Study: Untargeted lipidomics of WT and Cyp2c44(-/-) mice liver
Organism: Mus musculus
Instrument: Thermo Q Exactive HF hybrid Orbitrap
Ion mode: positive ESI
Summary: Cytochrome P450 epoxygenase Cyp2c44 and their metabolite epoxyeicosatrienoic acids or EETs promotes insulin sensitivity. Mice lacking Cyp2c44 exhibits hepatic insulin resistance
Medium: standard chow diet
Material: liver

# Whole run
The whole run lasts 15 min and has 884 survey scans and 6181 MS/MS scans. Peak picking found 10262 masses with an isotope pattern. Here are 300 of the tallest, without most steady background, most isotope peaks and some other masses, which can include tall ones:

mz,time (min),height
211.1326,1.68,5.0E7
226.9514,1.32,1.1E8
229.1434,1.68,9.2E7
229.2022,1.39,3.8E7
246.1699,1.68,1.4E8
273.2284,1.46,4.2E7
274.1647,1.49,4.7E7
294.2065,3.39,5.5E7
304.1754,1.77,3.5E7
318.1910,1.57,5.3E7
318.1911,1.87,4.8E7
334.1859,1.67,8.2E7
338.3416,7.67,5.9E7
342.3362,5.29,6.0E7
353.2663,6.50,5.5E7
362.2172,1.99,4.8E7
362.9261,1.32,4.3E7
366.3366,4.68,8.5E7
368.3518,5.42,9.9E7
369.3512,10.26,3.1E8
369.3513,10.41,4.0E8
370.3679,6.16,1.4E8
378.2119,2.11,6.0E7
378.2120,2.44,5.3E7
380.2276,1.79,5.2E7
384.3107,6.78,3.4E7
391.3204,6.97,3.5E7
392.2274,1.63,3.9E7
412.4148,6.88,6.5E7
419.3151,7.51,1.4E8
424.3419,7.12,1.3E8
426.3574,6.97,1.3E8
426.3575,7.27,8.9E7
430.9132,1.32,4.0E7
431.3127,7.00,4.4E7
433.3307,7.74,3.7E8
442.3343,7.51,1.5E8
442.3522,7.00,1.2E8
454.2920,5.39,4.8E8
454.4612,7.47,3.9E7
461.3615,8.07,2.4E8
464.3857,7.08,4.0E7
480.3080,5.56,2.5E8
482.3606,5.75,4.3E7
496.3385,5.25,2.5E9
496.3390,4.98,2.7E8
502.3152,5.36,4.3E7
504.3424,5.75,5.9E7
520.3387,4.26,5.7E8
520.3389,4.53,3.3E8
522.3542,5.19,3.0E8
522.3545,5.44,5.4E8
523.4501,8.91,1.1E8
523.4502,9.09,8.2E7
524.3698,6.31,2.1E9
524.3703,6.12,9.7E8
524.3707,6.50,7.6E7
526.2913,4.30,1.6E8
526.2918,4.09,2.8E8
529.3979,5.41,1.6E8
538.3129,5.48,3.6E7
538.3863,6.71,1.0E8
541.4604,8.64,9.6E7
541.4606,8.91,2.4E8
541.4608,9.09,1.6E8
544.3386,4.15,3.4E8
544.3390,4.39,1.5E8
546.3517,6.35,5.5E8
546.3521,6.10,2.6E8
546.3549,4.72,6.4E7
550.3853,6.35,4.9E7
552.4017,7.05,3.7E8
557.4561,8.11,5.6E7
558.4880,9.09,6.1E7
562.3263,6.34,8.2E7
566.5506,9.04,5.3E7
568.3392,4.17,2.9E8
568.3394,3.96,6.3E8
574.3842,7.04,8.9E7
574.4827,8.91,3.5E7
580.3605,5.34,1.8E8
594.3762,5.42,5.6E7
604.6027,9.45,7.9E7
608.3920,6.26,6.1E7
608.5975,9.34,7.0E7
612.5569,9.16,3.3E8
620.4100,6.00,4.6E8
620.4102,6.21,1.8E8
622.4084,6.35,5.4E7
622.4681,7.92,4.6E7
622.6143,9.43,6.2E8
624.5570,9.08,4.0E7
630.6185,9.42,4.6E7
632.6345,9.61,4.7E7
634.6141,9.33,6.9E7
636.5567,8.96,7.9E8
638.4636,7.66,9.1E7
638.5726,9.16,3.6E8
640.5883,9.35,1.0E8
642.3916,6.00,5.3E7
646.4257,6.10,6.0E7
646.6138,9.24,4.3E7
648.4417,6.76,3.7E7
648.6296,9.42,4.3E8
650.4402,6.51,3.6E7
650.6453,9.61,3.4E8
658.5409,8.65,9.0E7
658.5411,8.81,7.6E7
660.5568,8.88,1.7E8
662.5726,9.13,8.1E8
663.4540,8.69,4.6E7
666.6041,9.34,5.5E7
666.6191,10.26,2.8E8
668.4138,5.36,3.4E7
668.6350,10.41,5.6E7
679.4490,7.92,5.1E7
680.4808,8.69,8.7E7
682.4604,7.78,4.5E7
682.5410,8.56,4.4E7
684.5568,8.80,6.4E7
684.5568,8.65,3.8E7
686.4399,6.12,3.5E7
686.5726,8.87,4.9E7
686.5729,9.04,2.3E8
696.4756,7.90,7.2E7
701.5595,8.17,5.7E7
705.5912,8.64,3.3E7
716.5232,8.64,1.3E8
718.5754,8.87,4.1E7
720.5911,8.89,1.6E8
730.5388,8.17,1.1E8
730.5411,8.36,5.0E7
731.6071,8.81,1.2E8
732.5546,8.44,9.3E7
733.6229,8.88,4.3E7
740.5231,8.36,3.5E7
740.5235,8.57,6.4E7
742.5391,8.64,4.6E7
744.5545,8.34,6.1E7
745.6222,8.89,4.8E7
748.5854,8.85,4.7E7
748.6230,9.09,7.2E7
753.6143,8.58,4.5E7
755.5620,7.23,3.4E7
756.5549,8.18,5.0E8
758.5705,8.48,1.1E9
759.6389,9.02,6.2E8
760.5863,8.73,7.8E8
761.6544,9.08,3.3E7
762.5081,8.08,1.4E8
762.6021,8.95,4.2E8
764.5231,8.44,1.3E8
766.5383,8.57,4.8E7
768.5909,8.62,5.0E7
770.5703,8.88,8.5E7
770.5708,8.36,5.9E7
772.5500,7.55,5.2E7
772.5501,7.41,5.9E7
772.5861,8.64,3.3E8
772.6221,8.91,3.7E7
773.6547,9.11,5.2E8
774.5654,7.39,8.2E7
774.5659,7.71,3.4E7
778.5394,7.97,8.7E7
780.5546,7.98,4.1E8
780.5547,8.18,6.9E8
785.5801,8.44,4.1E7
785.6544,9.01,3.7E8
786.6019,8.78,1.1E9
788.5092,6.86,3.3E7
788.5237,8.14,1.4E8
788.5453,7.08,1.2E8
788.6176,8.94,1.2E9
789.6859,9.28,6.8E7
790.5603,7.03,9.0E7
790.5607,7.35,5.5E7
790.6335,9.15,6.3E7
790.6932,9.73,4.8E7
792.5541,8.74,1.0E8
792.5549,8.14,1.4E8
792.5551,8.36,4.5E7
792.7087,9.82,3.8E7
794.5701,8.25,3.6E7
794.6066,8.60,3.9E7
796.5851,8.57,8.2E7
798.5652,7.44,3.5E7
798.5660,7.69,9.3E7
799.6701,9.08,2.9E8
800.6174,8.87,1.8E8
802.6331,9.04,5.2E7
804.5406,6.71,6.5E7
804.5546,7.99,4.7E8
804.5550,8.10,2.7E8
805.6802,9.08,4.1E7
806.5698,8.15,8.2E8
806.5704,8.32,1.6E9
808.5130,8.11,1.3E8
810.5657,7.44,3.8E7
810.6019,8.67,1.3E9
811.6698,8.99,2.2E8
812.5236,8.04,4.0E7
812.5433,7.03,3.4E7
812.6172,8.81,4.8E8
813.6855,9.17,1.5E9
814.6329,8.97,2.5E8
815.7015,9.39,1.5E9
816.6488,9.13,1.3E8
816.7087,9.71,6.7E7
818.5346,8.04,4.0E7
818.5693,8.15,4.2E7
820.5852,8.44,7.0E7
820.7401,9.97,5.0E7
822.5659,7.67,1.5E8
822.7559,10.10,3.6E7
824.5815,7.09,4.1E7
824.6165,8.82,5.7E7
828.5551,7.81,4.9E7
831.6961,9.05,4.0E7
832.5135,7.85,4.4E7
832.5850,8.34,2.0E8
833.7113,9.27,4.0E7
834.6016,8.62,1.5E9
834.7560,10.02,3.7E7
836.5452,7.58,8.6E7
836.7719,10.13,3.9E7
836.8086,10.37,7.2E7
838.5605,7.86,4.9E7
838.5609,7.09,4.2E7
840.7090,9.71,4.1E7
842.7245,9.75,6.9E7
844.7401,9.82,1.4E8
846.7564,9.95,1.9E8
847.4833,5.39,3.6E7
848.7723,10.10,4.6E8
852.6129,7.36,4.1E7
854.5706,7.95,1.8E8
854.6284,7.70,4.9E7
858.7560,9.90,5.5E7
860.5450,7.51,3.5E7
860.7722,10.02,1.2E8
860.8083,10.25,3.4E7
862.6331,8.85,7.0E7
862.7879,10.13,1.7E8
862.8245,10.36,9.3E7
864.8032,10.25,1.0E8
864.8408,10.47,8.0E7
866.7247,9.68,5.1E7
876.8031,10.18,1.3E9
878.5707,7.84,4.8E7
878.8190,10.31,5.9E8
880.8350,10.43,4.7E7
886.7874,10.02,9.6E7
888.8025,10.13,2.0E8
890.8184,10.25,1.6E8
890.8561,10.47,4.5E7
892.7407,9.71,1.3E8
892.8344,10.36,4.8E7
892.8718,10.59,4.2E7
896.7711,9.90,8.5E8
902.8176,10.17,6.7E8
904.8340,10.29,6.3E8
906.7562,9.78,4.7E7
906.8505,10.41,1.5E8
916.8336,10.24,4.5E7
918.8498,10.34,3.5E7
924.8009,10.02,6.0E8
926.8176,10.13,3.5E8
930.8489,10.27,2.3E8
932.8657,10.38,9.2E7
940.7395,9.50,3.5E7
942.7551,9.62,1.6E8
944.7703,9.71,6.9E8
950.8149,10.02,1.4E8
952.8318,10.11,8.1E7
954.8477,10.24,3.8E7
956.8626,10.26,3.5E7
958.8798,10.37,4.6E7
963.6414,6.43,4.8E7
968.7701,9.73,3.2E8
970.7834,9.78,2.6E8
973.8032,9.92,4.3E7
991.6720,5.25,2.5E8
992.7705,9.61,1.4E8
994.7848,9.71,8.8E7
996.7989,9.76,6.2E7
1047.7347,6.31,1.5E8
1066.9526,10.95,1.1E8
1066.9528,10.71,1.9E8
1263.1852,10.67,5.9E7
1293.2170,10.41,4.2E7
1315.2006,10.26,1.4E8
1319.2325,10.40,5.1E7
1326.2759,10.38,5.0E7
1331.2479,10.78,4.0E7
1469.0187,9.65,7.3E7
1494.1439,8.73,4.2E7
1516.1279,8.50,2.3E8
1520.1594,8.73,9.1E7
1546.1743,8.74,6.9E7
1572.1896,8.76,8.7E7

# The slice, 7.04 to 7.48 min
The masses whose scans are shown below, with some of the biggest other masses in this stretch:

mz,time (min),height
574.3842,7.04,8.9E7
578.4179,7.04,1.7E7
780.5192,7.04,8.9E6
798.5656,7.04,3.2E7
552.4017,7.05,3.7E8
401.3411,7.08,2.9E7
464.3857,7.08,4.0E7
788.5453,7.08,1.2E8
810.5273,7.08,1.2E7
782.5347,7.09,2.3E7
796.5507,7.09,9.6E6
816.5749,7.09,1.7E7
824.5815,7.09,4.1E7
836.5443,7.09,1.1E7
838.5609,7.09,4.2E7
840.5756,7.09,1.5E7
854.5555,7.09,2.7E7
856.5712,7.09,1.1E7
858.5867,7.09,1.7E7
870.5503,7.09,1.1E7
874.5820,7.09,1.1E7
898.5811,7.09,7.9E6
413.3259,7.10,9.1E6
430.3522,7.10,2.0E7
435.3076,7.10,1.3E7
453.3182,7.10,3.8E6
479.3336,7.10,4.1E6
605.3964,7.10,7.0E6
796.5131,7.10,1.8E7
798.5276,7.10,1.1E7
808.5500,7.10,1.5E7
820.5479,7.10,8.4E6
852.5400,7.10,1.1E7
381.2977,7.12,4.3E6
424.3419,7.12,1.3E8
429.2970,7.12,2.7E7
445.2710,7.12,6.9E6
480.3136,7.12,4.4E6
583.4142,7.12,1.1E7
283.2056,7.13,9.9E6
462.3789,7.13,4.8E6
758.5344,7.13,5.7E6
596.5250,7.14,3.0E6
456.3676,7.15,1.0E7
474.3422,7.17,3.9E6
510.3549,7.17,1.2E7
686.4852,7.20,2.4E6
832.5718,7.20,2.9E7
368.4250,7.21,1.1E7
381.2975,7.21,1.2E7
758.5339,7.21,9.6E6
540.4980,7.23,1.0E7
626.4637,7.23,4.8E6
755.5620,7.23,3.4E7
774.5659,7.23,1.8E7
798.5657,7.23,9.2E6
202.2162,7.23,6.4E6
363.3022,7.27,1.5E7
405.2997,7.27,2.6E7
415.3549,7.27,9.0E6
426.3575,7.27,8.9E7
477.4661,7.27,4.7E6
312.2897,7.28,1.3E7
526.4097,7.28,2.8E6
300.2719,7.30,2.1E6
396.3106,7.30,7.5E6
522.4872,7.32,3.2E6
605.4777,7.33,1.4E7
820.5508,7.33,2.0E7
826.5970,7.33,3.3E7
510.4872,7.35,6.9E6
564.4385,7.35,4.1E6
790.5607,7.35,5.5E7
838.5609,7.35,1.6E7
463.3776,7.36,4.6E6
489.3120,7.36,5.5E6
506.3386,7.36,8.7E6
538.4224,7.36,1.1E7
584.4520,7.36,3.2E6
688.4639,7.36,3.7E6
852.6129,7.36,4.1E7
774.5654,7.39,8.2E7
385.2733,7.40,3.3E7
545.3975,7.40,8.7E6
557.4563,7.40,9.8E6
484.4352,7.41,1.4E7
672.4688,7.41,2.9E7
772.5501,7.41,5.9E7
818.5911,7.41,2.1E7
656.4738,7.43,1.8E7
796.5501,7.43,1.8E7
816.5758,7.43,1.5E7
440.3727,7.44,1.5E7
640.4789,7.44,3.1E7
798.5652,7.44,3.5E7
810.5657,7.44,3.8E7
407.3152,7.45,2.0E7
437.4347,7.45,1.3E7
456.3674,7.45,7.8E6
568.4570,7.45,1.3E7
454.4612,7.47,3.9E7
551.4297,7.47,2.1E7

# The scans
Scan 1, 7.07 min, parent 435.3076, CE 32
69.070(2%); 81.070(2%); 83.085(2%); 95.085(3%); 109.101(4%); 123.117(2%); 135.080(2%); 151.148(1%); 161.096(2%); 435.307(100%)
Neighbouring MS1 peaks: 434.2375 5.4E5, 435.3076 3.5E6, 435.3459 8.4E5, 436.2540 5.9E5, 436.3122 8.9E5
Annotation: Likely formula C24H44O5 ([M+Na]+, ion C24H44NaO5+). This ion alone may not settle the call.
Assigned peaks:
435.307: C24H44NaO5+ (precursor)
161.096: C11H13O+
151.148: C11H19+
135.080: C9H11O+
109.101: C8H13+
95.085: C7H11+
83.085: C6H11+
81.070: C6H9+
69.070: C5H9+

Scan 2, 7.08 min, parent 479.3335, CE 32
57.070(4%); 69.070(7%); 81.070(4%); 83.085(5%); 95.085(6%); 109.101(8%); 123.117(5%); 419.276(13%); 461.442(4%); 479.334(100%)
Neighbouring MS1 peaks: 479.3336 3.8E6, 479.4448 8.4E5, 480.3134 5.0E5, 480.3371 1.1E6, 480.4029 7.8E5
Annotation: Best ion formula, uncertain: C26H48NaO6+.
Assigned peaks:
479.334: C26H48NaO6+ (precursor)
419.276: C23H40NaO5+
109.101: C8H13+
95.085: C7H11+
83.085: C6H11+
81.070: C6H9+
69.070: C5H9+
57.070: C4H9+

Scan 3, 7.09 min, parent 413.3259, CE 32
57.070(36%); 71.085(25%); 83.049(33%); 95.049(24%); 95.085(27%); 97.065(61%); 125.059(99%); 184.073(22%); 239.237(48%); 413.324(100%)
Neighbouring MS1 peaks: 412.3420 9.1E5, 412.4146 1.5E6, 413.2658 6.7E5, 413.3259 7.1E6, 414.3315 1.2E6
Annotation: Appears at about the same time as scan 1, and the two masses fit one molecule, C24H44O5, as [M+Na]+ there and [M+H]+ here. So this ion is probably C24H45O5+.
Assigned peaks:
413.324: C24H45O5+ (precursor)
239.237: C16H31O+
125.059: C7H9O2+
97.065: C6H9O+
95.085: C7H11+
95.049: C6H7O+
83.049: C5H7O+
71.085: C5H11+
57.070: C4H9+

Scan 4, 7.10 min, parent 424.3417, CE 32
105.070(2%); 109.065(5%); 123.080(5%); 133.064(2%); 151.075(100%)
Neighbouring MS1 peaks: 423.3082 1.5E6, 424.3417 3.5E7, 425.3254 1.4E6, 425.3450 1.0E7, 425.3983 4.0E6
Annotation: Likely formula C25H42O4 ([M+NH4]+, ion C25H46NO4+).
Assigned peaks:
151.075: C9H11O2+
109.065: C7H9O+

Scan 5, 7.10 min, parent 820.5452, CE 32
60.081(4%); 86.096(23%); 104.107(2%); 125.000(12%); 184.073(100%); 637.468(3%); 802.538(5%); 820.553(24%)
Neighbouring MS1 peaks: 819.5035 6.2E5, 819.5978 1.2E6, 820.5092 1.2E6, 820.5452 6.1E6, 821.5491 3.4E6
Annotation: Probably PC 38:7;O, C46H78NO9P, as [M+H]+.
Assigned peaks:
820.553: C46H79NO9P+ (precursor)
802.538: C46H77NO8P+
184.073: C5H15NO4P+
125.000: C2H6O4P+
86.096: C5H12N+
60.081: C3H10N+

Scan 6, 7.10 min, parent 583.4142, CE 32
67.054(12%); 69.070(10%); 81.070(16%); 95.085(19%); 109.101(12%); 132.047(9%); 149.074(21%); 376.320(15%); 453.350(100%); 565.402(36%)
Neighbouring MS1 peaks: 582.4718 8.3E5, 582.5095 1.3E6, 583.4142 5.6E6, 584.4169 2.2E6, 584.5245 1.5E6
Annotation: Likely formula C32H58N2O5S ([M+H]+, ion C32H59N2O5S+).
Assigned peaks:
565.402: C32H57N2O4S+
453.350: C26H49N2O2S+
376.320: C24H42NO2+
149.074: C5H13N2OS+
132.047: C5H10NOS+
109.101: C8H13+
95.085: C7H11+
81.070: C6H9+
69.070: C5H9+
67.054: C5H7+

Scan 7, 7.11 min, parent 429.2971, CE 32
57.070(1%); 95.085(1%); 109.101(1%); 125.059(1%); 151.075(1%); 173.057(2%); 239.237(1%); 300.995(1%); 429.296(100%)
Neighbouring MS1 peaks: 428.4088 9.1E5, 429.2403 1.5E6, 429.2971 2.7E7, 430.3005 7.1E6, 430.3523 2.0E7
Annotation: Appears at about the same time as scan 4, and the two masses fit one molecule, C25H42O4, as [M+NH4]+ there and [M+Na]+ here. So this ion is probably C25H42NaO4+.
Assigned peaks:
429.296: C25H42NaO4+ (precursor)
239.237: C16H31O+
173.057: C9H10NaO2+
151.075: C9H11O2+
125.059: C7H9O2+
109.101: C8H13+
95.085: C7H11+
57.070: C4H9+

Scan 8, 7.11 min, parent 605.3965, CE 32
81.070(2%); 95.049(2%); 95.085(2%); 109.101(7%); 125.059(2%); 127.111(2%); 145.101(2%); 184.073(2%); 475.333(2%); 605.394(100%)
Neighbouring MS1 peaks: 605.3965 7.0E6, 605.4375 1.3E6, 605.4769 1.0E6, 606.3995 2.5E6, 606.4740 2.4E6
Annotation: Appears at about the same time as scan 6, and the two masses fit one molecule, C32H58N2O5S, as [M+H]+ there and [M+Na]+ here. That would make the ion C32H58N2NaO5S+.
Assigned peaks:
605.394: C32H58N2NaO5S+ (precursor)
145.101: C11H13+
127.111: C8H15O+
125.059: C7H9O2+
109.101: C8H13+
95.085: C7H11+
95.049: C6H7O+
81.070: C6H9+

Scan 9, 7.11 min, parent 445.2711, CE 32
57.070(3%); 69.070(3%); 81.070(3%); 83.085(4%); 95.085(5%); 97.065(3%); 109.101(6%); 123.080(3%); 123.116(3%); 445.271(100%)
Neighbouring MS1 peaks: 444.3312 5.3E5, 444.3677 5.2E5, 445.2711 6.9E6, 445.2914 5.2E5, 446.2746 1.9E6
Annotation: Elutes with scan 4, and together they fit one molecule, C25H42O4, as [M+NH4]+ there and [M+K]+ here. So this ion is probably C25H42KO4+.
Assigned peaks:
445.271: C25H42KO4+ (precursor)
109.101: C8H13+
97.065: C6H9O+
95.085: C7H11+
83.085: C6H11+
81.070: C6H9+
69.070: C5H9+
57.070: C4H9+

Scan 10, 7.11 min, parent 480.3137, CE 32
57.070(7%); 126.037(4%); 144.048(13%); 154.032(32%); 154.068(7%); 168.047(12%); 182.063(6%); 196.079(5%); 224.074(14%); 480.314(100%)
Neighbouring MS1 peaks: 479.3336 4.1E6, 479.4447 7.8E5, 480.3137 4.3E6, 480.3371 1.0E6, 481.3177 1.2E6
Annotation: Formula candidates: C27H46NO4S+, score 0.56. If C27H46NO4S+: peaks explained: 224.074 C11H14NO2S+, 196.079 C10H14NOS+, 182.063 C9H12NOS+, 168.047 C8H10NOS+, 154.068 C8H12NS+, 154.032 C7H8NOS+, 144.048 C6H10NOS+, 126.037 C6H8NS+, 57.070 C4H9+.

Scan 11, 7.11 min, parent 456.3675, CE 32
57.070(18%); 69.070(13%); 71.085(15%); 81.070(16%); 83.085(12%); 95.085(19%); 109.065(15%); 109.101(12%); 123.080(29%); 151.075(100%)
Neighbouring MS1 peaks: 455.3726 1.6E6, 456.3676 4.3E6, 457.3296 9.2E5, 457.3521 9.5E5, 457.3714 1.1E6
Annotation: Best ion formula, uncertain: C26H50NO5+.
Assigned peaks:
151.075: C9H11O2+
109.101: C8H13+
109.065: C7H9O+
95.085: C7H11+
83.085: C6H11+
81.070: C6H9+
71.085: C5H11+
69.070: C5H9+
57.070: C4H9+

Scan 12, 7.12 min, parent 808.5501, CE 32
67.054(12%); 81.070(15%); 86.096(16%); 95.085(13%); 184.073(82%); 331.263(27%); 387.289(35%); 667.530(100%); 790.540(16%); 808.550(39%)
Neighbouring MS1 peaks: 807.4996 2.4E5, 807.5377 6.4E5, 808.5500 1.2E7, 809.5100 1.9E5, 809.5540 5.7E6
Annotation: Best ion formula, uncertain: C45H79NO9P+. Likely class: Glycerophospholipids.
Assigned peaks:
808.550: C45H79NO9P+ (precursor)
790.540: C45H77NO8P+
667.530: C43H71O5+
387.289: C25H39O3+
331.263: C22H35O2+
184.073: C5H15NO4P+
95.085: C7H11+
86.096: C5H12N+
81.070: C6H9+
67.054: C5H7+

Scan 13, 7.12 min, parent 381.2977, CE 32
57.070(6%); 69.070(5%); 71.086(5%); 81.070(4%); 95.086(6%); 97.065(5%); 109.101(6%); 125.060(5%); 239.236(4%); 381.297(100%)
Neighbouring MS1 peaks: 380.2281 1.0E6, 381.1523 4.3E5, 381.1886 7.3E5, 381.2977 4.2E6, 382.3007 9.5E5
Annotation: Best ion formula, uncertain: C21H42NaO4+. This spectrum alone may not be enough to confirm it.
Assigned peaks:
381.297: C21H42NaO4+ (precursor)
239.236: C16H31O+
125.060: C7H9O2+
109.101: C8H13+
97.065: C6H9O+
95.086: C7H11+
81.070: C6H9+
71.086: C5H11+
69.070: C5H9+
57.070: C4H9+

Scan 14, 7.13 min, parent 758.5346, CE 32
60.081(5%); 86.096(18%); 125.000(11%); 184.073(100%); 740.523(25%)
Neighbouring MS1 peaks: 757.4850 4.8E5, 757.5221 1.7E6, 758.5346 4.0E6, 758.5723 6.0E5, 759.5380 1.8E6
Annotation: Best ion formula, uncertain: C41H77NO9P+.
Assigned peaks:
740.523: C41H75NO8P+
184.073: C5H15NO4P+
125.000: C2H6O4P+
86.096: C5H12N+
60.081: C3H10N+

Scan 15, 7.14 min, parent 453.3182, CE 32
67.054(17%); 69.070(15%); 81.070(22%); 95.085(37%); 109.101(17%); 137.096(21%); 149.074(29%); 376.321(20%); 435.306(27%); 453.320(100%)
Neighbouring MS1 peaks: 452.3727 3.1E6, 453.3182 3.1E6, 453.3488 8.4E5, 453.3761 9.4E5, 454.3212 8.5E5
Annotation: Neutral losses: H2O to 435.306. Fragments with one fitting formula: 109.101 C8H13+, 95.085 C7H11+, 81.070 C6H9+, 69.070 C5H9+, 67.054 C5H7+. The spectrum may be mixed.

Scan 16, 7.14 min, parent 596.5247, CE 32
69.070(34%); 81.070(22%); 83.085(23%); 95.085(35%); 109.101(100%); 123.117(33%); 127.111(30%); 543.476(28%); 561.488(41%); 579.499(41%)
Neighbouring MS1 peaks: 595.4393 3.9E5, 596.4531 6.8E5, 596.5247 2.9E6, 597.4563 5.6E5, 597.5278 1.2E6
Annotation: Best ion formula, uncertain: C36H70NO5+. This spectrum alone may not be enough to confirm it.
Assigned peaks:
579.499: C36H67O5+
561.488: C36H65O4+
543.476: C36H63O3+
127.111: C8H15O+
109.101: C8H13+
95.085: C7H11+
83.085: C6H11+
81.070: C6H9+
69.070: C5H9+

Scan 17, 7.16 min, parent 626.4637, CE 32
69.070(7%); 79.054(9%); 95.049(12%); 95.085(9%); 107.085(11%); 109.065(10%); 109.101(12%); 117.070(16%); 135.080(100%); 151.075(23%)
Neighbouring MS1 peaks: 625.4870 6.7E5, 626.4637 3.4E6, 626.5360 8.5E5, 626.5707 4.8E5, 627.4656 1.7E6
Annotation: Formula candidates: C35H64NO8+, score 0.56. If C35H64NO8+: assigned product ions: 151.075 C9H11O2+, 135.080 C9H11O+, 117.070 C9H9+, 109.101 C8H13+, 109.065 C7H9O+, 107.085 C8H11+, 95.085 C7H11+, 95.049 C6H7O+, 79.054 C6H7+, 69.070 C5H9+.

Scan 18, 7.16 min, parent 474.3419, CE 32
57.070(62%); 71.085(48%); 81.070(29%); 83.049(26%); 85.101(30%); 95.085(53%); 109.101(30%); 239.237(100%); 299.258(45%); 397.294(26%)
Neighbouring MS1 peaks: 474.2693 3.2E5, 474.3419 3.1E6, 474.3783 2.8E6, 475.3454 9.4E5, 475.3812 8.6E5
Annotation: Formula candidates: C25H48NO7+, score 0.60. If C25H48NO7+: fragments: 397.294 C23H41O5+, 299.258 C18H35O3+, 239.237 C16H31O+, 109.101 C8H13+, 95.085 C7H11+, 85.101 C6H13+, 83.049 C5H7O+, 81.070 C6H9+, 71.085 C5H11+, 57.070 C4H9+. The spectrum may be mixed.

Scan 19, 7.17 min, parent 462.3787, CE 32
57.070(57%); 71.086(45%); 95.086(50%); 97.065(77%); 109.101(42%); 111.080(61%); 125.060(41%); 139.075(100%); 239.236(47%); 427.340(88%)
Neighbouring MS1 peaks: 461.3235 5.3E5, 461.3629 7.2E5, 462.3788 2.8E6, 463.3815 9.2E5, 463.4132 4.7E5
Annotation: Neutral losses: H2O + NH3 to 427.340. Formula candidates: C25H52NO6+, score 0.79. If C25H52NO6+: fragments: 427.340 C25H47O5+, 239.236 C16H31O+, 139.075 C8H11O2+, 125.060 C7H9O2+, 111.080 C7H11O+, 109.101 C8H13+, 97.065 C6H9O+, 95.086 C7H11+, 71.086 C5H11+, 57.070 C4H9+.

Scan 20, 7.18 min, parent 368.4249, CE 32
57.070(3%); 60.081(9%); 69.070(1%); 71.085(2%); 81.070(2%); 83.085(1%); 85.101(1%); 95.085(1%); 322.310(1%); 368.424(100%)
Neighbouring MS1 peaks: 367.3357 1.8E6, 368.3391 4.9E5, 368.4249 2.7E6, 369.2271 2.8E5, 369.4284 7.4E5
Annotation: [M]+ of C25H54N; a weak lead is docosyl(trimethyl)azanium, CCCCCCCCCCCCCCCCCCCCCC[N+](C)(C)C or something close to it. Likely class: Organonitrogen compounds.
Assigned peaks:
368.424: C25H54N+ (precursor)
85.101: C6H13+
83.085: C6H11+
71.085: C5H11+
69.070: C5H9+
60.081: C3H10N+
57.070: C4H9+

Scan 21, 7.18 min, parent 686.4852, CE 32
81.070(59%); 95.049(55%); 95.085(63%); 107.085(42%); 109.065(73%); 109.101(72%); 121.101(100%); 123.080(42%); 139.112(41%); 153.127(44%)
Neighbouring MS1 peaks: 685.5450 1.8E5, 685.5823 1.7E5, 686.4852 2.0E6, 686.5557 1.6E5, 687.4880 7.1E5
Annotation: Fragments with one fitting formula: 109.101 C8H13+, 107.085 C8H11+, 95.085 C7H11+, 81.070 C6H9+. Formula candidates: C37H68NO10+, score 0.39.

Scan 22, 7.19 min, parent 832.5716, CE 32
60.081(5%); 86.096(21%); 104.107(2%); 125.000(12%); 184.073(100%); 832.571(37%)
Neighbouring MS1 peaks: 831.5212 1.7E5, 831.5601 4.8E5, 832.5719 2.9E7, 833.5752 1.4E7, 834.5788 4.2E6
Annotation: Best ion formula, uncertain: C44H83NO11P+. Likely class: Glycerophospholipids.
Assigned peaks:
832.571: C44H83NO11P+ (precursor)
184.073: C5H15NO4P+
125.000: C2H6O4P+
86.096: C5H12N+
60.081: C3H10N+

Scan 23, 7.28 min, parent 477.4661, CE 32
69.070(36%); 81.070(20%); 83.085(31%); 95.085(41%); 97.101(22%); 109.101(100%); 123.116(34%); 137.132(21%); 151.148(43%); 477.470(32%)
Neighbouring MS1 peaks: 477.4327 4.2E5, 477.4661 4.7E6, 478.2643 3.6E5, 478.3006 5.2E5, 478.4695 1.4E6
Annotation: Composition C32H61O2+; not identified further.
Assigned peaks:
477.470: C32H61O2+ (precursor)
151.148: C11H19+
137.132: C10H17+
109.101: C8H13+
97.101: C7H13+
95.085: C7H11+
83.085: C6H11+
81.070: C6H9+
69.070: C5H9+

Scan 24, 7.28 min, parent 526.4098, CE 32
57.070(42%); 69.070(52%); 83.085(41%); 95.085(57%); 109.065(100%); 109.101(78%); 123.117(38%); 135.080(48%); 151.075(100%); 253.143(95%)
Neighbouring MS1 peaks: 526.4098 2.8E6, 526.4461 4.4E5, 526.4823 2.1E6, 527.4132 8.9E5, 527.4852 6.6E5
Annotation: Likely formula C30H52O6 ([M+NH4]+, ion C30H56NO6+).
Assigned peaks:
253.143: C14H21O4+
151.075: C9H11O2+
135.080: C9H11O+
109.101: C8H13+
109.065: C7H9O+
95.085: C7H11+
83.085: C6H11+
69.070: C5H9+
57.070: C4H9+

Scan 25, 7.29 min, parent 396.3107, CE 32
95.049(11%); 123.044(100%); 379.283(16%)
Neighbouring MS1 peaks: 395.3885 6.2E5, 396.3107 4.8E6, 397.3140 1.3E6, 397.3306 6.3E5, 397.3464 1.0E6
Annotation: Likely formula C23H38O4 ([M+NH4]+, ion C23H42NO4+).
Assigned peaks:
379.283: C23H39O4+
123.044: C7H7O2+
95.049: C6H7O+

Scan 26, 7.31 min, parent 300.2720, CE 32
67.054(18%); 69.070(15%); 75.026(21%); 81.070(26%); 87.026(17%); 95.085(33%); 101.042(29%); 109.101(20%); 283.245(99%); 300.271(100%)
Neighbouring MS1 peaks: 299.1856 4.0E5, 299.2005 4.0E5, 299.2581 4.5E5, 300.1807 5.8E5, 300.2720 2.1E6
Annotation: Likely formula C18H37NS ([M+H]+, ion C18H38NS+).
Assigned peaks:
300.271: C18H38NS+ (precursor)
283.245: C18H35S+
109.101: C8H13+
101.042: C5H9S+
95.085: C7H11+
87.026: C4H7S+
81.070: C6H9+
75.026: C3H7S+
69.070: C5H9+
67.054: C5H7+

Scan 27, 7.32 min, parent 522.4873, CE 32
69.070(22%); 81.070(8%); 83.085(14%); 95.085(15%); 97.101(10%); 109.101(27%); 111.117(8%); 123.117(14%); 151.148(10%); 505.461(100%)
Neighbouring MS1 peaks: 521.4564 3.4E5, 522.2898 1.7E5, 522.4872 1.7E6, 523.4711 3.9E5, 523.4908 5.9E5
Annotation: Best ion formula, uncertain: C33H64NO3+. This ion alone may not settle the call.
Assigned peaks:
505.461: C33H61O3+
151.148: C11H19+
111.117: C8H15+
109.101: C8H13+
97.101: C7H13+
95.085: C7H11+
83.085: C6H11+
81.070: C6H9+
69.070: C5H9+

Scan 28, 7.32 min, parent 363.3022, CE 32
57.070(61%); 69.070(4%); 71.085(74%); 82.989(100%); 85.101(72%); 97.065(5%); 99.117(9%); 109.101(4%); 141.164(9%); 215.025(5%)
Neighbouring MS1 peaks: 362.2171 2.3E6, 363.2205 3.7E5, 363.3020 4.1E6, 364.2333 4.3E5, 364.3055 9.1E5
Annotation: Fragments with one fitting formula: 141.164 C10H21+, 99.117 C7H15+, 85.101 C6H13+, 71.085 C5H11+, 57.070 C4H9+.

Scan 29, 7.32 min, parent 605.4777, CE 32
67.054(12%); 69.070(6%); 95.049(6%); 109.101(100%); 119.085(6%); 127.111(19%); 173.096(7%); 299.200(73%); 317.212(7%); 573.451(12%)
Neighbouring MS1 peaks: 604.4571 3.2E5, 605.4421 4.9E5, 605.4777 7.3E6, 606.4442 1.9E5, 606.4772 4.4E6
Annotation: Composition C37H65O6+; not identified further.
Assigned peaks:
573.451: C36H61O5+
317.212: C20H29O3+
299.200: C20H27O2+
173.096: C12H13O+
127.111: C8H15O+
119.085: C9H11+
109.101: C8H13+
95.049: C6H7O+
69.070: C5H9+
67.054: C5H7+

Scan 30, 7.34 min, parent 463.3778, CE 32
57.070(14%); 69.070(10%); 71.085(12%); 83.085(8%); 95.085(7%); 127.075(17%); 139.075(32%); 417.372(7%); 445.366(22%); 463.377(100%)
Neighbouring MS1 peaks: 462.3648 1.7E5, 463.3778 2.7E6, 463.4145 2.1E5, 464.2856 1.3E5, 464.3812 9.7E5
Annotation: Composition C29H51O4+; not identified further.
Assigned peaks:
463.377: C29H51O4+ (precursor)
445.366: C29H49O3+
417.372: C28H49O2+
139.075: C8H11O2+
127.075: C7H11O2+
95.085: C7H11+
83.085: C6H11+
71.085: C5H11+
69.070: C5H9+
57.070: C4H9+

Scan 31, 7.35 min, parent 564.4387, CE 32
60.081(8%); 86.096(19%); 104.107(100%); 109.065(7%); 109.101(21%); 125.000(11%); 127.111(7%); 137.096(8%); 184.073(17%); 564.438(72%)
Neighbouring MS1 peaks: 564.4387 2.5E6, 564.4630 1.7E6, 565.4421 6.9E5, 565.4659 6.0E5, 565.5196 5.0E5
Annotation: Probably LPC O-22:1, C30H62NO6P, as [M+H]+.
Assigned peaks:
564.438: C30H63NO6P+ (precursor)
184.073: C5H15NO4P+
137.096: C9H13O+
127.111: C8H15O+
125.000: C2H6O4P+
109.101: C8H13+
109.065: C7H9O+
104.107: C5H14NO+
86.096: C5H12N+
60.081: C3H10N+

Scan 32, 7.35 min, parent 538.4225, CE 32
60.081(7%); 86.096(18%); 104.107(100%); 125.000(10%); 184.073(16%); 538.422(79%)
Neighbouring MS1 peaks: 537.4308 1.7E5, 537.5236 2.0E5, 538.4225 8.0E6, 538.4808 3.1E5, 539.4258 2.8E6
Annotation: Likely formula C28H60NO6P ([M+H]+, ion C28H61NO6P+). Likely class: Glycerophospholipids.
Assigned peaks:
538.422: C28H61NO6P+ (precursor)
184.073: C5H15NO4P+
125.000: C2H6O4P+
104.107: C5H14NO+
86.096: C5H12N+
60.081: C3H10N+

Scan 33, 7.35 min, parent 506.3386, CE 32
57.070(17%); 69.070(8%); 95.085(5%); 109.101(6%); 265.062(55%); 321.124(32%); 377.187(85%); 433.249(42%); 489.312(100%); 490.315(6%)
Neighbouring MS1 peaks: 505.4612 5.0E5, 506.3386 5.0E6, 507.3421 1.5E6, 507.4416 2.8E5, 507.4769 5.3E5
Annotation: [M+NH4]+ of C29H45O4P; best candidate, uncertain: bis(2,4-ditert-butylphenyl) methyl phosphate, COP(=O)(Oc1ccc(C(C)(C)C)cc1C(C)(C)C)Oc1ccc(C(C)(C)C)cc1C(C)(C)C.
Ranked candidates for C29H45O4P [M+NH4]+:
bis(2,4-ditert-butylphenyl) methyl phosphate, COP(=O)(Oc1ccc(C(C)(C)C)cc1C(C)(C)C)Oc1ccc(C(C)(C)C)cc1C(C)(C)C, p=0.61
something else, p=0.39
Assigned peaks:
489.312: C29H46O4P+
433.249: C25H38O4P+
377.187: C21H30O4P+
321.124: C17H22O4P+
265.062: C13H14O4P+
109.101: C8H13+
95.085: C7H11+
69.070: C5H9+
57.070: C4H9+

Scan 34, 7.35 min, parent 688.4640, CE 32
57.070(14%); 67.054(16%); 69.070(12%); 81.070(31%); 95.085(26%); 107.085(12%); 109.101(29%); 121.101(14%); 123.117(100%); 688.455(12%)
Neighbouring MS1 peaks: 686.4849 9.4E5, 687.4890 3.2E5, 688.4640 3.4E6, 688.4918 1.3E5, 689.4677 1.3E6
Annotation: Fragments with one fitting formula: 109.101 C8H13+, 107.085 C8H11+, 95.085 C7H11+, 81.070 C6H9+, 69.070 C5H9+, 67.054 C5H7+, 57.070 C4H9+. Formula candidates: C36H66NO11+, score 0.38.

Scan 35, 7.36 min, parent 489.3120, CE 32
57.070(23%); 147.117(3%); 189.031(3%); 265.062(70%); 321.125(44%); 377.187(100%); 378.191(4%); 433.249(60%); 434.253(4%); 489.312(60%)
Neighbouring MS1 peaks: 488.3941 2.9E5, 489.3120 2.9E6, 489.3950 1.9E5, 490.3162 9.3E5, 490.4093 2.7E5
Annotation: Elutes with scan 33, and together they fit one molecule, C29H45O4P, as [M+NH4]+ there and [M+H]+ here. That would make the ion C29H46O4P+.
Assigned peaks:
489.312: C29H46O4P+ (precursor)
433.249: C25H38O4P+
377.187: C21H30O4P+
321.125: C17H22O4P+
265.062: C13H14O4P+
57.070: C4H9+

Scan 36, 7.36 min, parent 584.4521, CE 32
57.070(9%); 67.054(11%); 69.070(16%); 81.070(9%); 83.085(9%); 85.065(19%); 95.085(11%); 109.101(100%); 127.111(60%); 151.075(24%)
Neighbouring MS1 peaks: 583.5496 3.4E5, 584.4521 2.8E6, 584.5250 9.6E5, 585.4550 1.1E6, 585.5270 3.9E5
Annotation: Best ion formula, uncertain: C33H62NO7+.
Assigned peaks:
151.075: C9H11O2+
127.111: C8H15O+
109.101: C8H13+
95.085: C7H11+
85.065: C5H9O+
83.085: C6H11+
81.070: C6H9+
69.070: C5H9+
67.054: C5H7+
57.070: C4H9+

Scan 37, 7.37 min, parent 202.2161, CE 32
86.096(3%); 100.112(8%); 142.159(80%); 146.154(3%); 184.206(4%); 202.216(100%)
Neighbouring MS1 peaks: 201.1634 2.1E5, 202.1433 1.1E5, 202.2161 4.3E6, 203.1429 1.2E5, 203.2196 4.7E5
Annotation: Likely formula C12H27NO ([M+H]+, ion C12H28NO+).
Ranked candidates for C12H27NO [M+H]+:
4-(dibutylamino)butan-2-ol, CCCCN(CCCC)CCC(C)O (in silico), p=0.16
something else, p=0.84
Assigned peaks:
202.216: C12H28NO+ (precursor)
184.206: C12H26N+
142.159: C9H20N+
100.112: C6H14N+

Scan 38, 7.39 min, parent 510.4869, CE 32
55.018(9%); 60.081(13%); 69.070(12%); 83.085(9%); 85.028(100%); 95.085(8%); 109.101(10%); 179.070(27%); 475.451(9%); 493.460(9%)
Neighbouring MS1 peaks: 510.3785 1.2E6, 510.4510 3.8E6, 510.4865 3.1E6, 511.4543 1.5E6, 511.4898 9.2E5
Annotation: Best ion formula, uncertain: C32H64NO3+. This scan alone may not settle the call. The spectrum may be mixed.
Assigned peaks:
493.460: C32H61O3+
475.451: C32H59O2+
109.101: C8H13+
95.085: C7H11+
85.028: C4H5O2+
83.085: C6H11+
69.070: C5H9+
55.018: C3H3O+

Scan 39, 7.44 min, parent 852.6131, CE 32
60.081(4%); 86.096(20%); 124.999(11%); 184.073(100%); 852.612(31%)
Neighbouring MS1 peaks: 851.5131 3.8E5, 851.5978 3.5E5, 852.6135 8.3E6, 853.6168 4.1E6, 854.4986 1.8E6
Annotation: Probably PC 40:5;O, C48H86NO9P, as [M+H]+.
Assigned peaks:
852.612: C48H87NO9P+ (precursor)
184.073: C5H15NO4P+
124.999: C2H6O4P+
86.096: C5H12N+

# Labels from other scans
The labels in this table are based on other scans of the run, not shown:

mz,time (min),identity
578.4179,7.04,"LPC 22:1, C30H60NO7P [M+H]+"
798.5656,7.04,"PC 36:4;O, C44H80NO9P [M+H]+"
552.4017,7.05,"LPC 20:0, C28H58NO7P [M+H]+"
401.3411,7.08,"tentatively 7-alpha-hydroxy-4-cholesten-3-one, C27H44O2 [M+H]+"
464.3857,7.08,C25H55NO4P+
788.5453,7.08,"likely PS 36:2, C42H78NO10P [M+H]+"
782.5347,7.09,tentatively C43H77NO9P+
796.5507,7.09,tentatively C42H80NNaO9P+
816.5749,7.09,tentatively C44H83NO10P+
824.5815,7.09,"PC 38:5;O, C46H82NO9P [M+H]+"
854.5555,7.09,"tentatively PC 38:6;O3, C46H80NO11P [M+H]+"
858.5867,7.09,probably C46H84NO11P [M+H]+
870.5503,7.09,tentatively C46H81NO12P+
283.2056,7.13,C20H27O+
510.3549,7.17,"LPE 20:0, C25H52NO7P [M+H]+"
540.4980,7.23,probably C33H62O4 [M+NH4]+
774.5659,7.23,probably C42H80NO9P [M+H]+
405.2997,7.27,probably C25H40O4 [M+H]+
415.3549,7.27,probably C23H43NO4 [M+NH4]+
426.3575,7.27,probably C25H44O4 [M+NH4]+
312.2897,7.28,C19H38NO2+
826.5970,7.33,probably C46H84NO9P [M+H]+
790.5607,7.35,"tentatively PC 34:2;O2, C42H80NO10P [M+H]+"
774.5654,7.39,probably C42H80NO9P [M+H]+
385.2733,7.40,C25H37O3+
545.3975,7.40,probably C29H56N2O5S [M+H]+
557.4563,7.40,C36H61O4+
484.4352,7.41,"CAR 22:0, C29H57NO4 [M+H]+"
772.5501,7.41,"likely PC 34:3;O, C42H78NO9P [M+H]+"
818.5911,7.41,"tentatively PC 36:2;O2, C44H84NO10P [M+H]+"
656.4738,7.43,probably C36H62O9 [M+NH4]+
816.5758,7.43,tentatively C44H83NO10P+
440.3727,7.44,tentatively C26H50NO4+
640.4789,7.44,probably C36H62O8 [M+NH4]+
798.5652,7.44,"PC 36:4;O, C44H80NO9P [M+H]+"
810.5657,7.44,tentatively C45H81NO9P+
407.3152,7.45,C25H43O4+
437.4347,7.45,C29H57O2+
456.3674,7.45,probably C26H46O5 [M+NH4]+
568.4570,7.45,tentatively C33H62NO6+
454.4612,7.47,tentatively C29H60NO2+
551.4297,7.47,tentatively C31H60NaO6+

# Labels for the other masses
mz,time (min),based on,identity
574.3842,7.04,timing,probably [M+Na]+ of the molecule that gives 552.4017 (LPC 20:0)
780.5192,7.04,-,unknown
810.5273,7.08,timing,probably [M+Na]+ of the molecule that gives 788.5453 (likely PS 36:2)
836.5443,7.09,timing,probably [M+H-H2O]+ of the molecule that gives 854.5555 (tentatively PC 38:6;O3)
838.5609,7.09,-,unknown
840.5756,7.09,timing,probably [M+H-H2O]+ of the molecule that gives 858.5867 (C46H84NO11P)
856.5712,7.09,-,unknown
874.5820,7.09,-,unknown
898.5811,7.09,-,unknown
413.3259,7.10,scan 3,"tentatively C24H45O5+, which with 435.3076 and 430.3522 fits [M+H]+ of C24H44O5"
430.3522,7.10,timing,probably [M+NH4]+ of the molecule that gives 413.3259 (tentatively C24H44O5)
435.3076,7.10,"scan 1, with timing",probably [M+Na]+ of the molecule that gives 413.3259 (tentatively C24H44O5)
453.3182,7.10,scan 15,unknown
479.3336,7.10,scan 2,tentatively C26H48NaO6+
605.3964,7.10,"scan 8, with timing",probably [M+Na]+ of the molecule that gives 583.4142 (C32H58N2O5S)
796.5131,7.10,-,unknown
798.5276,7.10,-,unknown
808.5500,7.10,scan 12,tentatively C45H79NO9P+
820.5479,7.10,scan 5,"likely PC 38:7;O, C46H78NO9P [M+H]+"
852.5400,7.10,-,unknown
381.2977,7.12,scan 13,tentatively C21H42NaO4+
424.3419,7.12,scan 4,probably C25H42O4 [M+NH4]+
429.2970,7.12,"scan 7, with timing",probably [M+Na]+ of the molecule that gives 424.3419 (C25H42O4)
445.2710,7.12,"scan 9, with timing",probably [M+K]+ of the molecule that gives 424.3419 (C25H42O4)
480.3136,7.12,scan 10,unknown
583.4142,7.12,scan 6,probably C32H58N2O5S [M+H]+
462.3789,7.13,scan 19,unknown
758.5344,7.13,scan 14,tentatively C41H77NO9P+
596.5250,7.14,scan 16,tentatively C36H70NO5+
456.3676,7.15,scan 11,tentatively C26H50NO5+
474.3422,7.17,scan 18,unknown
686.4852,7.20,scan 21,unknown
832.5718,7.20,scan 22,tentatively C44H83NO11P+
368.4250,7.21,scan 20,"tentatively docosyl(trimethyl)azanium or an isomer, C25H54N [M]+, usually a lab contaminant"
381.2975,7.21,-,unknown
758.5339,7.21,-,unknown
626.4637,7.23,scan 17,unknown
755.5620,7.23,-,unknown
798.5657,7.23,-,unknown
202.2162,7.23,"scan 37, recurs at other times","probably C12H27NO [M+H]+ (perhaps background, or a peak's tail)"
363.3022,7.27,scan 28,unknown
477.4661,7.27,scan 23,C32H61O2+
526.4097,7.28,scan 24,probably C30H52O6 [M+NH4]+
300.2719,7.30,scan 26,probably C18H37NS [M+H]+
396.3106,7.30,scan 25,probably C23H38O4 [M+NH4]+
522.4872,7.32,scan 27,tentatively C33H64NO3+
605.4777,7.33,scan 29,C37H65O6+
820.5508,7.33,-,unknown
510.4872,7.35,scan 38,tentatively C32H64NO3+ (the spectrum may be mixed)
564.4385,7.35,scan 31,"likely LPC O-22:1, C30H62NO6P [M+H]+"
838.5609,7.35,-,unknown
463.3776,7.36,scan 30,C29H51O4+
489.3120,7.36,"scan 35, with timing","probably [M+H]+ of the molecule that gives 506.3386 (tentatively bis(2,4-ditert-butylphenyl) methyl phosphate), usually a lab contaminant"
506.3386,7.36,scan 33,"tentatively bis(2,4-ditert-butylphenyl) methyl phosphate, C29H45O4P [M+NH4]+, usually a lab contaminant"
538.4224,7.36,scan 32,probably C28H60NO6P [M+H]+
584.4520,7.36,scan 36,tentatively C33H62NO7+
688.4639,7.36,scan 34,unknown
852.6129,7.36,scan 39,"likely PC 40:5;O, C48H86NO9P [M+H]+"
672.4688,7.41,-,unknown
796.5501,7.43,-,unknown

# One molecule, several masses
- At 7.05 min, 2 masses probably come from one molecule, LPC 20:0 (C28H58NO7P): 552.4017 [M+H]+ and 574.3842 [M+Na]+.
- At 7.08 min, 2 masses probably come from one molecule, likely PS 36:2 (C42H78NO10P): 788.5453 [M+H]+ and 810.5273 [M+Na]+.
- At 7.09 min, 2 masses probably come from one molecule, tentatively PC 38:6;O3 (C46H80NO11P): 854.5555 [M+H]+ and 836.5443 [M+H-H2O]+.
- At 7.09 min, 2 masses probably come from one molecule, C46H84NO11P: 858.5867 [M+H]+ and 840.5756 [M+H-H2O]+.
- At 7.10 min, 3 masses probably come from one molecule, C24H44O5: 413.3259 [M+H]+, 435.3076 [M+Na]+ and 430.3522 [M+NH4]+.
- At 7.12 min, 3 masses probably come from one molecule, C25H42O4: 424.3419 [M+NH4]+, 429.2970 [M+Na]+ and 445.2710 [M+K]+.
- At 7.12 min, 2 masses probably come from one molecule, C32H58N2O5S: 583.4142 [M+H]+ and 605.3964 [M+Na]+.
- At 7.36 min, 2 masses probably come from one molecule, tentatively bis(2,4-ditert-butylphenyl) methyl phosphate (C29H45O4P), usually a lab contaminant: 506.3386 [M+NH4]+ and 489.3120 [M+H]+.